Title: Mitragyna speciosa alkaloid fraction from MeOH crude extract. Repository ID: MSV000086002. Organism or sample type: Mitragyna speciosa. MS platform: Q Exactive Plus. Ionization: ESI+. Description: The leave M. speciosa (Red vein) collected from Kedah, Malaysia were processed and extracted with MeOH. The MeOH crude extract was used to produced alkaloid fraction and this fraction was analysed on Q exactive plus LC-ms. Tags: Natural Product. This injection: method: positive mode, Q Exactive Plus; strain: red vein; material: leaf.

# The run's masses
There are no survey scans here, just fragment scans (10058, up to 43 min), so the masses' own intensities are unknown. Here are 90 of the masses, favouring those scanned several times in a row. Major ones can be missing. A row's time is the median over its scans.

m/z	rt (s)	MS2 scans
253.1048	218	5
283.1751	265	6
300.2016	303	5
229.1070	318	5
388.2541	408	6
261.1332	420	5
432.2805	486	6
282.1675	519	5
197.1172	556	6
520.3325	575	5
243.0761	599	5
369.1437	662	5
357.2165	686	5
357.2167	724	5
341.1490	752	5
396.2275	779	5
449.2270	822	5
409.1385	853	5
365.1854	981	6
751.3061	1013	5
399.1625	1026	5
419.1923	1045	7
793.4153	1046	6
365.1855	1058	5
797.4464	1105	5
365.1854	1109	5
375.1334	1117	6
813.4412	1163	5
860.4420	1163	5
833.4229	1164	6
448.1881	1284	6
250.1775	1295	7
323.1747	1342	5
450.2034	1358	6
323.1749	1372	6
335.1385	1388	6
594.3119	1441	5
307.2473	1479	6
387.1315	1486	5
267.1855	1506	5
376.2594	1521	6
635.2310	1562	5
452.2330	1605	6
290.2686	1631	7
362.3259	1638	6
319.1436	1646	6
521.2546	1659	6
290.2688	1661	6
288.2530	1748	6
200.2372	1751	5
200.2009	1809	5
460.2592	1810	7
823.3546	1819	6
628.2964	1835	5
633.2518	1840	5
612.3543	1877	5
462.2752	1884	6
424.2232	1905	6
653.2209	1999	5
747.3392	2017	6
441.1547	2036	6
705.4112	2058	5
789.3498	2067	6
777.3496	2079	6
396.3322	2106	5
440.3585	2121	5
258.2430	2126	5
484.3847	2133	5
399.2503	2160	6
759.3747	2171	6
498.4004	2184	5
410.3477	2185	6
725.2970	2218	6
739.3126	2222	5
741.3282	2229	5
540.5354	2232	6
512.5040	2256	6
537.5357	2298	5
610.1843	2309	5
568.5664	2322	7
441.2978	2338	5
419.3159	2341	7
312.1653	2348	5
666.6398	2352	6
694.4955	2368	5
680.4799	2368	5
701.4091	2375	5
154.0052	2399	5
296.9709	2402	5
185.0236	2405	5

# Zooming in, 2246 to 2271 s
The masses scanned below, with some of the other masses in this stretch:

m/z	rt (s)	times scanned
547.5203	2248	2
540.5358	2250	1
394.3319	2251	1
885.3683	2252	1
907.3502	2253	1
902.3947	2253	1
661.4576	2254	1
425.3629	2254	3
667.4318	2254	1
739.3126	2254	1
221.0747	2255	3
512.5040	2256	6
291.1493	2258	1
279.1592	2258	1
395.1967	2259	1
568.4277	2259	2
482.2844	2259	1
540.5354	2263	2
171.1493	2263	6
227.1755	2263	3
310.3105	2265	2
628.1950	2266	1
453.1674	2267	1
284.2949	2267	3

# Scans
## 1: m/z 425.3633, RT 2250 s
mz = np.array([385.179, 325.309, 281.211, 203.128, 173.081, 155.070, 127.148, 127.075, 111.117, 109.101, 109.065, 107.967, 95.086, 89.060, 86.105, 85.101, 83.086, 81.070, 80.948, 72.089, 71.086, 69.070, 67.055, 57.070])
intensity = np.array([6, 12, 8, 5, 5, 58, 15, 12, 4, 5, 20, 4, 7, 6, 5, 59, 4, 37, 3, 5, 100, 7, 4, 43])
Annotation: C26H49O4+; most likely C26H48O4 as [M+H]+. No structure assigned. Estimated probability 0.92.
Peak assignments:
  57.070 C4H9+
  69.070 C5H9+
  71.086 C5H11+
  81.070 C6H9+
  85.101 C6H13+
  95.086 C7H11+
  109.065 C7H9O+
  109.101 C8H13+
  127.075 C7H11O2+
  127.148 C9H19+
  155.070 C8H11O3+
  173.081 C8H13O4+
  203.128 C10H19O4+
  281.211 C17H29O3+
  325.309 C21H41O2+
Ranked candidates for C26H48O4 [M+H]+:
  DINCH, CC(C)CCCCCCOC(=O)C1CCCCC1C(=O)OCCCCCCC(C)C, p=39%
  CC(C)CCCCCCCCCCCCCCCOC(=O)C1CCCCC1C(=O)O, p=10%
  not listed, p=51%

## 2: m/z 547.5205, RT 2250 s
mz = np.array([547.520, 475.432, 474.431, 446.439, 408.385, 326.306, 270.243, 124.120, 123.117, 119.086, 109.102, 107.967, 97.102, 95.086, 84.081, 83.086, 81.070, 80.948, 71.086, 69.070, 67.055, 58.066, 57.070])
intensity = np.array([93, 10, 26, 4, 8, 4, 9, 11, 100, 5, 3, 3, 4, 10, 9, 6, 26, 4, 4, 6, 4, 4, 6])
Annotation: C35H67N2O2+; most likely C35H66N2O2 as [M+H]+. No structure assigned. Estimated probability 0.89.
Peak assignments:
  57.070 C4H9+
  58.066 C3H8N+
  69.070 C5H9+
  71.086 C5H11+
  81.070 C6H9+
  83.086 C6H11+
  84.081 C5H10N+
  95.086 C7H11+
  119.086 C9H11+
  123.117 C9H15+
  270.243 C16H32NO2+
  408.385 C26H50NO2+
  474.431 C31H56NO2+ loss of C4H11N
  547.520 C35H67N2O2+ precursor
Ranked candidates for C35H66N2O2 [M+H]+:
  CCCCCCCCCCCCCCCCCCCCCCC1CC(=O)N(C2CC(C)(C)NC(C)(C)C2)C1=O (in silico), p=18%
  CCCCCCCCCCCCCCCCC(C)C(C)CC1C(=O)N(C2CC(C)(C)NC(C)(C)C2)C(=O)C1C, p=5%
  CCCCCCCCCCCCCCCCCCC(C)CC1C(=O)N(C2CC(C)(C)NC(C)(C)C2)C(=O)C1C, p=4%
  not listed, p=73%

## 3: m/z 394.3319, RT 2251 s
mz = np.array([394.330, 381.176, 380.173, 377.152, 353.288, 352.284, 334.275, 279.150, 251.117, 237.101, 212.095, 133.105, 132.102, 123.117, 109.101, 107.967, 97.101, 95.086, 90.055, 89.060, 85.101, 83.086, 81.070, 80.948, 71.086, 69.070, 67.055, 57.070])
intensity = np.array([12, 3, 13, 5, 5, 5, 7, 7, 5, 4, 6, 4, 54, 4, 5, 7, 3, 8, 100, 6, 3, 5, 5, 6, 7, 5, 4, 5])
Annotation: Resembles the [M+H]+ spectrum of FA 21:1 amide of alanine (m/z 396.3472); the precursor differs by -H2. That gives C24H43NO3 ([M+H]+). Likely change: two fewer hydrogens (one more ring or double bond). Treat the relationship as a lead only.
Peak assignments:
  57.070 C4H9+
  67.055 C5H7+
  69.070 C5H9+
  81.070 C6H9+
  83.086 C6H11+
  85.101 C6H13+
  90.055 C3H8NO2+
  95.086 C7H11+
  97.101 C7H13+
  109.101 C8H13+
  132.102 C6H14NO2+
  334.275 C21H36NO2+ loss of C3H8O
  352.284 C21H38NO3+ loss of C3H6
  394.330 C24H44NO3+ precursor

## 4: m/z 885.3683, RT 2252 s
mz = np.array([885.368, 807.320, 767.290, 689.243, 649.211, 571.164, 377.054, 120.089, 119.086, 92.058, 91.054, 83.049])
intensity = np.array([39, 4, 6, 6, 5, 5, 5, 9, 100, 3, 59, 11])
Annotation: Low-mass fragments fit 119.086 C9H11+, 91.054 C7H7+, 83.049 C5H7O+.

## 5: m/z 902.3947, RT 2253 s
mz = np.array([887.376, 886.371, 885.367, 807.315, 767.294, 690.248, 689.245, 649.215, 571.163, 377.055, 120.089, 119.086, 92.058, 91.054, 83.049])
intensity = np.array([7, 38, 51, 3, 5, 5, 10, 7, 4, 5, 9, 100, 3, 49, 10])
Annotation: Ion formula probably C53H62NO8P2+. Estimated probability 0.58.
Peak assignments:
  83.049 C5H7O+
  91.054 C7H7+
  119.086 C9H11+
  689.245 C38H43O8P2+
  885.367 C53H59O8P2+ loss of NH3
  886.371 C53H60O8P2+•
Ranked candidates for C53H58O8P2 [M+NH4]+:
  CC(C)(c1ccccc1)c1ccc(OP2(=O)OCC3(CO2)COP(=O)(Oc2ccc(C(C)(C)c4ccccc4)cc2C(C)(C)c2ccccc2)OC3)c(C(C)(C)c2ccccc2)c1, p=46%
  not listed, p=54%

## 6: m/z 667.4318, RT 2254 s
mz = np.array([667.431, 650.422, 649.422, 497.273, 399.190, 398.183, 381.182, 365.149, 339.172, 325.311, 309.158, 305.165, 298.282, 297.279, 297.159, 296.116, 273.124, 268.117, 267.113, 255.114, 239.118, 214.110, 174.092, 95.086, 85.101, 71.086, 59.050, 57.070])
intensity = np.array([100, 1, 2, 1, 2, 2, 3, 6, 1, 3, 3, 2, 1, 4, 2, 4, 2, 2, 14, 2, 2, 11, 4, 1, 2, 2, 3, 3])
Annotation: Neutral losses: H2O to 649.422. Low-mass fragments fit 95.086 C7H11+, 85.101 C6H13+, 71.086 C5H11+, 59.050 C3H7O+, 57.070 C4H9+. Ranked ion formulas (unconfirmed): C39H59N2O7+, score 0.20.

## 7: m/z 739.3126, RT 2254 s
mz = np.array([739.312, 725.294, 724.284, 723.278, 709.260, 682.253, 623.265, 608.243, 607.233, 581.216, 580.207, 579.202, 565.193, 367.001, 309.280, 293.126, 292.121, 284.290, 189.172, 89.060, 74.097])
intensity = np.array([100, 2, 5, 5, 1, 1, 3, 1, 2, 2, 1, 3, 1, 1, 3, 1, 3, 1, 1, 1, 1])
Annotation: Low-mass fragments fit 89.060 C4H9O2+, 74.097 C4H12N+.

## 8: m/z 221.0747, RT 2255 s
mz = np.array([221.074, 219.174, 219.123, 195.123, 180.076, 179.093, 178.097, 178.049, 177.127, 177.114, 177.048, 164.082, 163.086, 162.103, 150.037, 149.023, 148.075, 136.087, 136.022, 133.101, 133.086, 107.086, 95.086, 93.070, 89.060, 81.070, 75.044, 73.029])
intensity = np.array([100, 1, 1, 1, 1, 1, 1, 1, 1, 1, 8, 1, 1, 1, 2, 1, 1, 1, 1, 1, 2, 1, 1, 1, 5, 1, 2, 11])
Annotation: Ion formula C11H13N2OS+; adduct and structure open.

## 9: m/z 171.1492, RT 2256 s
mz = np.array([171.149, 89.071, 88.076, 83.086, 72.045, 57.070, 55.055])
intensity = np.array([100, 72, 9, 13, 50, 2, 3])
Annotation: C9H19N2O+; most likely C9H18N2O as [M+H]+. No structure assigned. Estimated probability 0.89.
Peak assignments:
  55.055 C4H7+
  72.045 C3H6NO+ loss of C6H13N
  83.086 C6H11+ loss of C3H8N2O
  88.076 C4H10NO+ loss of C5H9N
  89.071 C3H9N2O+ loss of C6H10
  171.149 C9H19N2O+ precursor
Ranked candidates for C9H18N2O [M+H]+:
  3-Cyclohexyl-1,1-dimethylurea, CN(C)C(=O)NC1CCCCC1, p=14%
  not listed, p=86%

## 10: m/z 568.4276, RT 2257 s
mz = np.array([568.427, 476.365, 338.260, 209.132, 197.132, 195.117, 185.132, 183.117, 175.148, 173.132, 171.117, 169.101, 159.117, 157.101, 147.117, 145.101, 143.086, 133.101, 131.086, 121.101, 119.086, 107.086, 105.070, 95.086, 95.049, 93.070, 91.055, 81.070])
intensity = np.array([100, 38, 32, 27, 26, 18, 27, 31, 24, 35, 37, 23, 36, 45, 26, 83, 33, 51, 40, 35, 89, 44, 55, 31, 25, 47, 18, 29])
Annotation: Low-mass fragments fit 173.132 C13H17+, 171.117 C13H15+, 169.101 C13H13+, 159.117 C12H15+, 157.101 C12H13+, 147.117 C11H15+, 145.101 C11H13+, 143.086 C11H11+, 133.101 C10H13+, 131.086 C10H11+, 121.101 C9H13+, 119.086 C9H11+, 107.086 C8H11+, 105.070 C8H9+, 95.086 C7H11+, 95.049 C6H7O+, 93.070 C7H9+, 91.055 C7H7+, 81.070 C6H9+. Ranked ion formulas (unconfirmed): C36H59NO2P+, score 0.11.

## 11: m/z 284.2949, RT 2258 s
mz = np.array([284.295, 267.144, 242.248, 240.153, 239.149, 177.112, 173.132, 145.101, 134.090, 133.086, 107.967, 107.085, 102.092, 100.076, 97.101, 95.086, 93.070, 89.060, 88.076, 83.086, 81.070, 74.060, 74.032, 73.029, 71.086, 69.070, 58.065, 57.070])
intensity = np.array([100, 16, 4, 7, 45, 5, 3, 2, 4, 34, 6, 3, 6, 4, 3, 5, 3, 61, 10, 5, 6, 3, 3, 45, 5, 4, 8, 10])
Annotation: Ion formula probably C18H38NO+. Much of the strong signal is not assigned to this ion.

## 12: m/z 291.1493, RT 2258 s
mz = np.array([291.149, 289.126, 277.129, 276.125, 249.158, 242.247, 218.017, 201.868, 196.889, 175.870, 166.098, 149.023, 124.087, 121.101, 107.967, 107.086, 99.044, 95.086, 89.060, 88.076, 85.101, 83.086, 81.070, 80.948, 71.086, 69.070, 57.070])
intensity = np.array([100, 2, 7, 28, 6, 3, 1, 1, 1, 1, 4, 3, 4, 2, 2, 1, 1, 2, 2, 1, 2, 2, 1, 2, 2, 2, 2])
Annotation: Low-mass fragments fit 124.087 C6H10N3+, 121.101 C9H13+, 95.086 C7H11+, 89.060 C4H9O2+, 85.101 C6H13+, 83.086 C6H11+, 71.086 C5H11+, 69.070 C5H9+, 57.070 C4H9+. Ranked ion formulas (unconfirmed): C19H19N2O+, score 0.20.

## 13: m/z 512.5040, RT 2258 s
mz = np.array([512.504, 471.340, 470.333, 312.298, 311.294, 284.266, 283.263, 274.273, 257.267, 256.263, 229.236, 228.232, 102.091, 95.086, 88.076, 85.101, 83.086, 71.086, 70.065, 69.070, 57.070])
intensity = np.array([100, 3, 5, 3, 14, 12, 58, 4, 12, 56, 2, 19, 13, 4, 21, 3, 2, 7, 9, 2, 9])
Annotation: Ion formula C32H66NO3+; adduct and structure open. Estimated probability 0.99.
Peak assignments:
  57.070 C4H9+
  70.065 C4H8N+
  71.086 C5H11+
  85.101 C6H13+
  88.076 C4H10NO+
  95.086 C7H11+
  102.091 C5H12NO+
  228.232 C14H30NO+
  256.263 C16H34NO+
  274.273 C16H36NO2+
  283.263 C18H35O2+
  311.294 C20H39O2+
  512.504 C32H66NO3+ precursor

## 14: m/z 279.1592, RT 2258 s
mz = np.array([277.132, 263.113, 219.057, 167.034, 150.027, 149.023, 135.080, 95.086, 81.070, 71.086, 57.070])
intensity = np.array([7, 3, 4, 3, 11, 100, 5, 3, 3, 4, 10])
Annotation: C16H23O4+; most likely C16H22O4 as [M+H]+. No structure assigned. Estimated probability 0.95. Class: Benzene and substituted derivatives.
Peak assignments:
  57.070 C4H9+
  135.080 C9H11O+
  149.023 C8H5O3+

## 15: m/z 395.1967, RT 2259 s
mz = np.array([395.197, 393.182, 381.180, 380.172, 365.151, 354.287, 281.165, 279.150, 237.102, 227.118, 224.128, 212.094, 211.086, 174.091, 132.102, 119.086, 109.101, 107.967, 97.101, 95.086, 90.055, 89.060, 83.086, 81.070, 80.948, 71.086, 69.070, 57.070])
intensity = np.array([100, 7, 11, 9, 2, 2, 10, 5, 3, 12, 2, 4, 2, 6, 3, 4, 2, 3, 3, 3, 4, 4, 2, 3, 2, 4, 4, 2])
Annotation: C23H27N2O4+; most likely C23H26N2O4 as [M+H]+. No structure assigned. Estimated probability 0.85.
Peak assignments:
  57.070 C4H9+
  69.070 C5H9+
  71.086 C5H11+
  81.070 C6H9+
  83.086 C6H11+
  90.055 C3H8NO2+
  95.086 C7H11+
  97.101 C7H13+
  109.101 C8H13+
  119.086 C9H11+
  132.102 C6H14NO2+
  174.091 C11H12NO+
  211.086 C13H11N2O+
  212.094 C13H12N2O+•
  224.128 C12H18NO3+
  227.118 C14H15N2O+
  237.102 C15H13N2O+
  279.150 C18H19N2O+
  281.165 C18H21N2O+
  365.151 C21H21N2O4+ loss of C2H6
  380.172 C22H24N2O4+•
  381.180 C22H25N2O4+ loss of CH2
  395.197 C23H27N2O4+ precursor

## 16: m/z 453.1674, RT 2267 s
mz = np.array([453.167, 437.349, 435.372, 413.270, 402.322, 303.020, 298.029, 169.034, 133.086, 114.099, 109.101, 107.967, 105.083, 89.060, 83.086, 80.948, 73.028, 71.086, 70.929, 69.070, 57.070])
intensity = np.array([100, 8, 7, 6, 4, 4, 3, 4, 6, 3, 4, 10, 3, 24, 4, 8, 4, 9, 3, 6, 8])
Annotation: Low-mass fragments fit 109.101 C8H13+, 89.060 C4H9O2+, 83.086 C6H11+, 73.028 C3H5O2+, 71.086 C5H11+, 69.070 C5H9+, 57.070 C4H9+.

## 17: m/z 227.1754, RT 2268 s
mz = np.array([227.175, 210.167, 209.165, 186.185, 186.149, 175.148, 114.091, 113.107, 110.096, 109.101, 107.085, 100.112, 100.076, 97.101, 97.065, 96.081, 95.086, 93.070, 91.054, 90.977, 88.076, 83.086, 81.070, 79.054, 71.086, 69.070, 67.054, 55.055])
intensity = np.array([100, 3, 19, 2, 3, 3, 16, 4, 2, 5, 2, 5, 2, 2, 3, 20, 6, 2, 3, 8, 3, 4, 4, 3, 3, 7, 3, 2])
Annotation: Ion formula probably C12H23N2O2+. Estimated probability 0.86.
Peak assignments:
  55.055 C4H7+
  67.054 C5H7+
  69.070 C5H9+
  71.086 C5H11+
  79.054 C6H7+
  81.070 C6H9+
  83.086 C6H11+
  88.076 C4H10NO+
  91.054 C7H7+
  93.070 C7H9+
  95.086 C7H11+
  96.081 C6H10N+
  97.065 C6H9O+
  97.101 C7H13+
  100.076 C5H10NO+
  100.112 C6H14N+
  107.085 C8H11+
  109.101 C8H13+
  110.096 C7H12N+
  113.107 C6H13N2+
  114.091 C6H12NO+
  186.149 C10H20NO2+ loss of C2H3N
  209.165 C12H21N2O+ loss of H2O
  227.175 C12H23N2O2+ precursor

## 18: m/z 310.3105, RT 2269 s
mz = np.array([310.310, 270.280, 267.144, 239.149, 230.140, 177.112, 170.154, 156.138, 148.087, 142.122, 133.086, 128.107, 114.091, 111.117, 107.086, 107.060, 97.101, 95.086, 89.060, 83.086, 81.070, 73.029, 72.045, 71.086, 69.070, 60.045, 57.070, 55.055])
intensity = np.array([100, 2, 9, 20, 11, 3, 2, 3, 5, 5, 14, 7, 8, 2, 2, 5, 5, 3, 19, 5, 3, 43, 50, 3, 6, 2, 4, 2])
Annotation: Low-mass fragments fit 107.060 C6H7N2+, 97.101 C7H13+, 95.086 C7H11+, 89.060 C4H9O2+, 83.086 C6H11+, 81.070 C6H9+, 73.029 C3H5O2+, 72.045 C3H6NO+, 71.086 C5H11+, 69.070 C5H9+, 57.070 C4H9+.

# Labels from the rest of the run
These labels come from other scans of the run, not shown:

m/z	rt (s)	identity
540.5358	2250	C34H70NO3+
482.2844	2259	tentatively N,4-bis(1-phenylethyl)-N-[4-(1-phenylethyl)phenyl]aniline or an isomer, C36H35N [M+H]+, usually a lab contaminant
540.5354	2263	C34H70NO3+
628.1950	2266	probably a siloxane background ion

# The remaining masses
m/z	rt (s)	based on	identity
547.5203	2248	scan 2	probably C35H66N2O2 [M+H]+
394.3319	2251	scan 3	probably C24H43NO3 [M+H]+
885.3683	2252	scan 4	not assigned
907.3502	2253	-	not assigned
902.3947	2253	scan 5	tentatively C53H62NO8P2+
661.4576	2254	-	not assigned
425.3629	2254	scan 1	probably C26H48O4 [M+H]+
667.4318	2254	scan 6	not assigned
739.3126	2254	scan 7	not assigned
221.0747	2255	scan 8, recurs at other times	probably C11H13N2OS+ (perhaps background, or a peak's tail)
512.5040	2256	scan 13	C32H66NO3+
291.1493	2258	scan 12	not assigned
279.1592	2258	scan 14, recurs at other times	probably C16H22O4 [M+H]+ (perhaps background, or a peak's tail)
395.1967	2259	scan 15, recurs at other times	probably C23H26N2O4 [M+H]+ (perhaps background, or a peak's tail)
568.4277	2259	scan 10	not assigned
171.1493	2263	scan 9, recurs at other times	probably C9H18N2O [M+H]+ (perhaps background, or a peak's tail)
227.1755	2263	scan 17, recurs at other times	tentatively C12H23N2O2+ (perhaps background, or a peak's tail)
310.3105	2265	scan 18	not assigned
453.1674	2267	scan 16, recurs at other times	not assigned (perhaps background, or a peak's tail)
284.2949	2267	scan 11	tentatively C18H38NO+ (the spectrum may be mixed)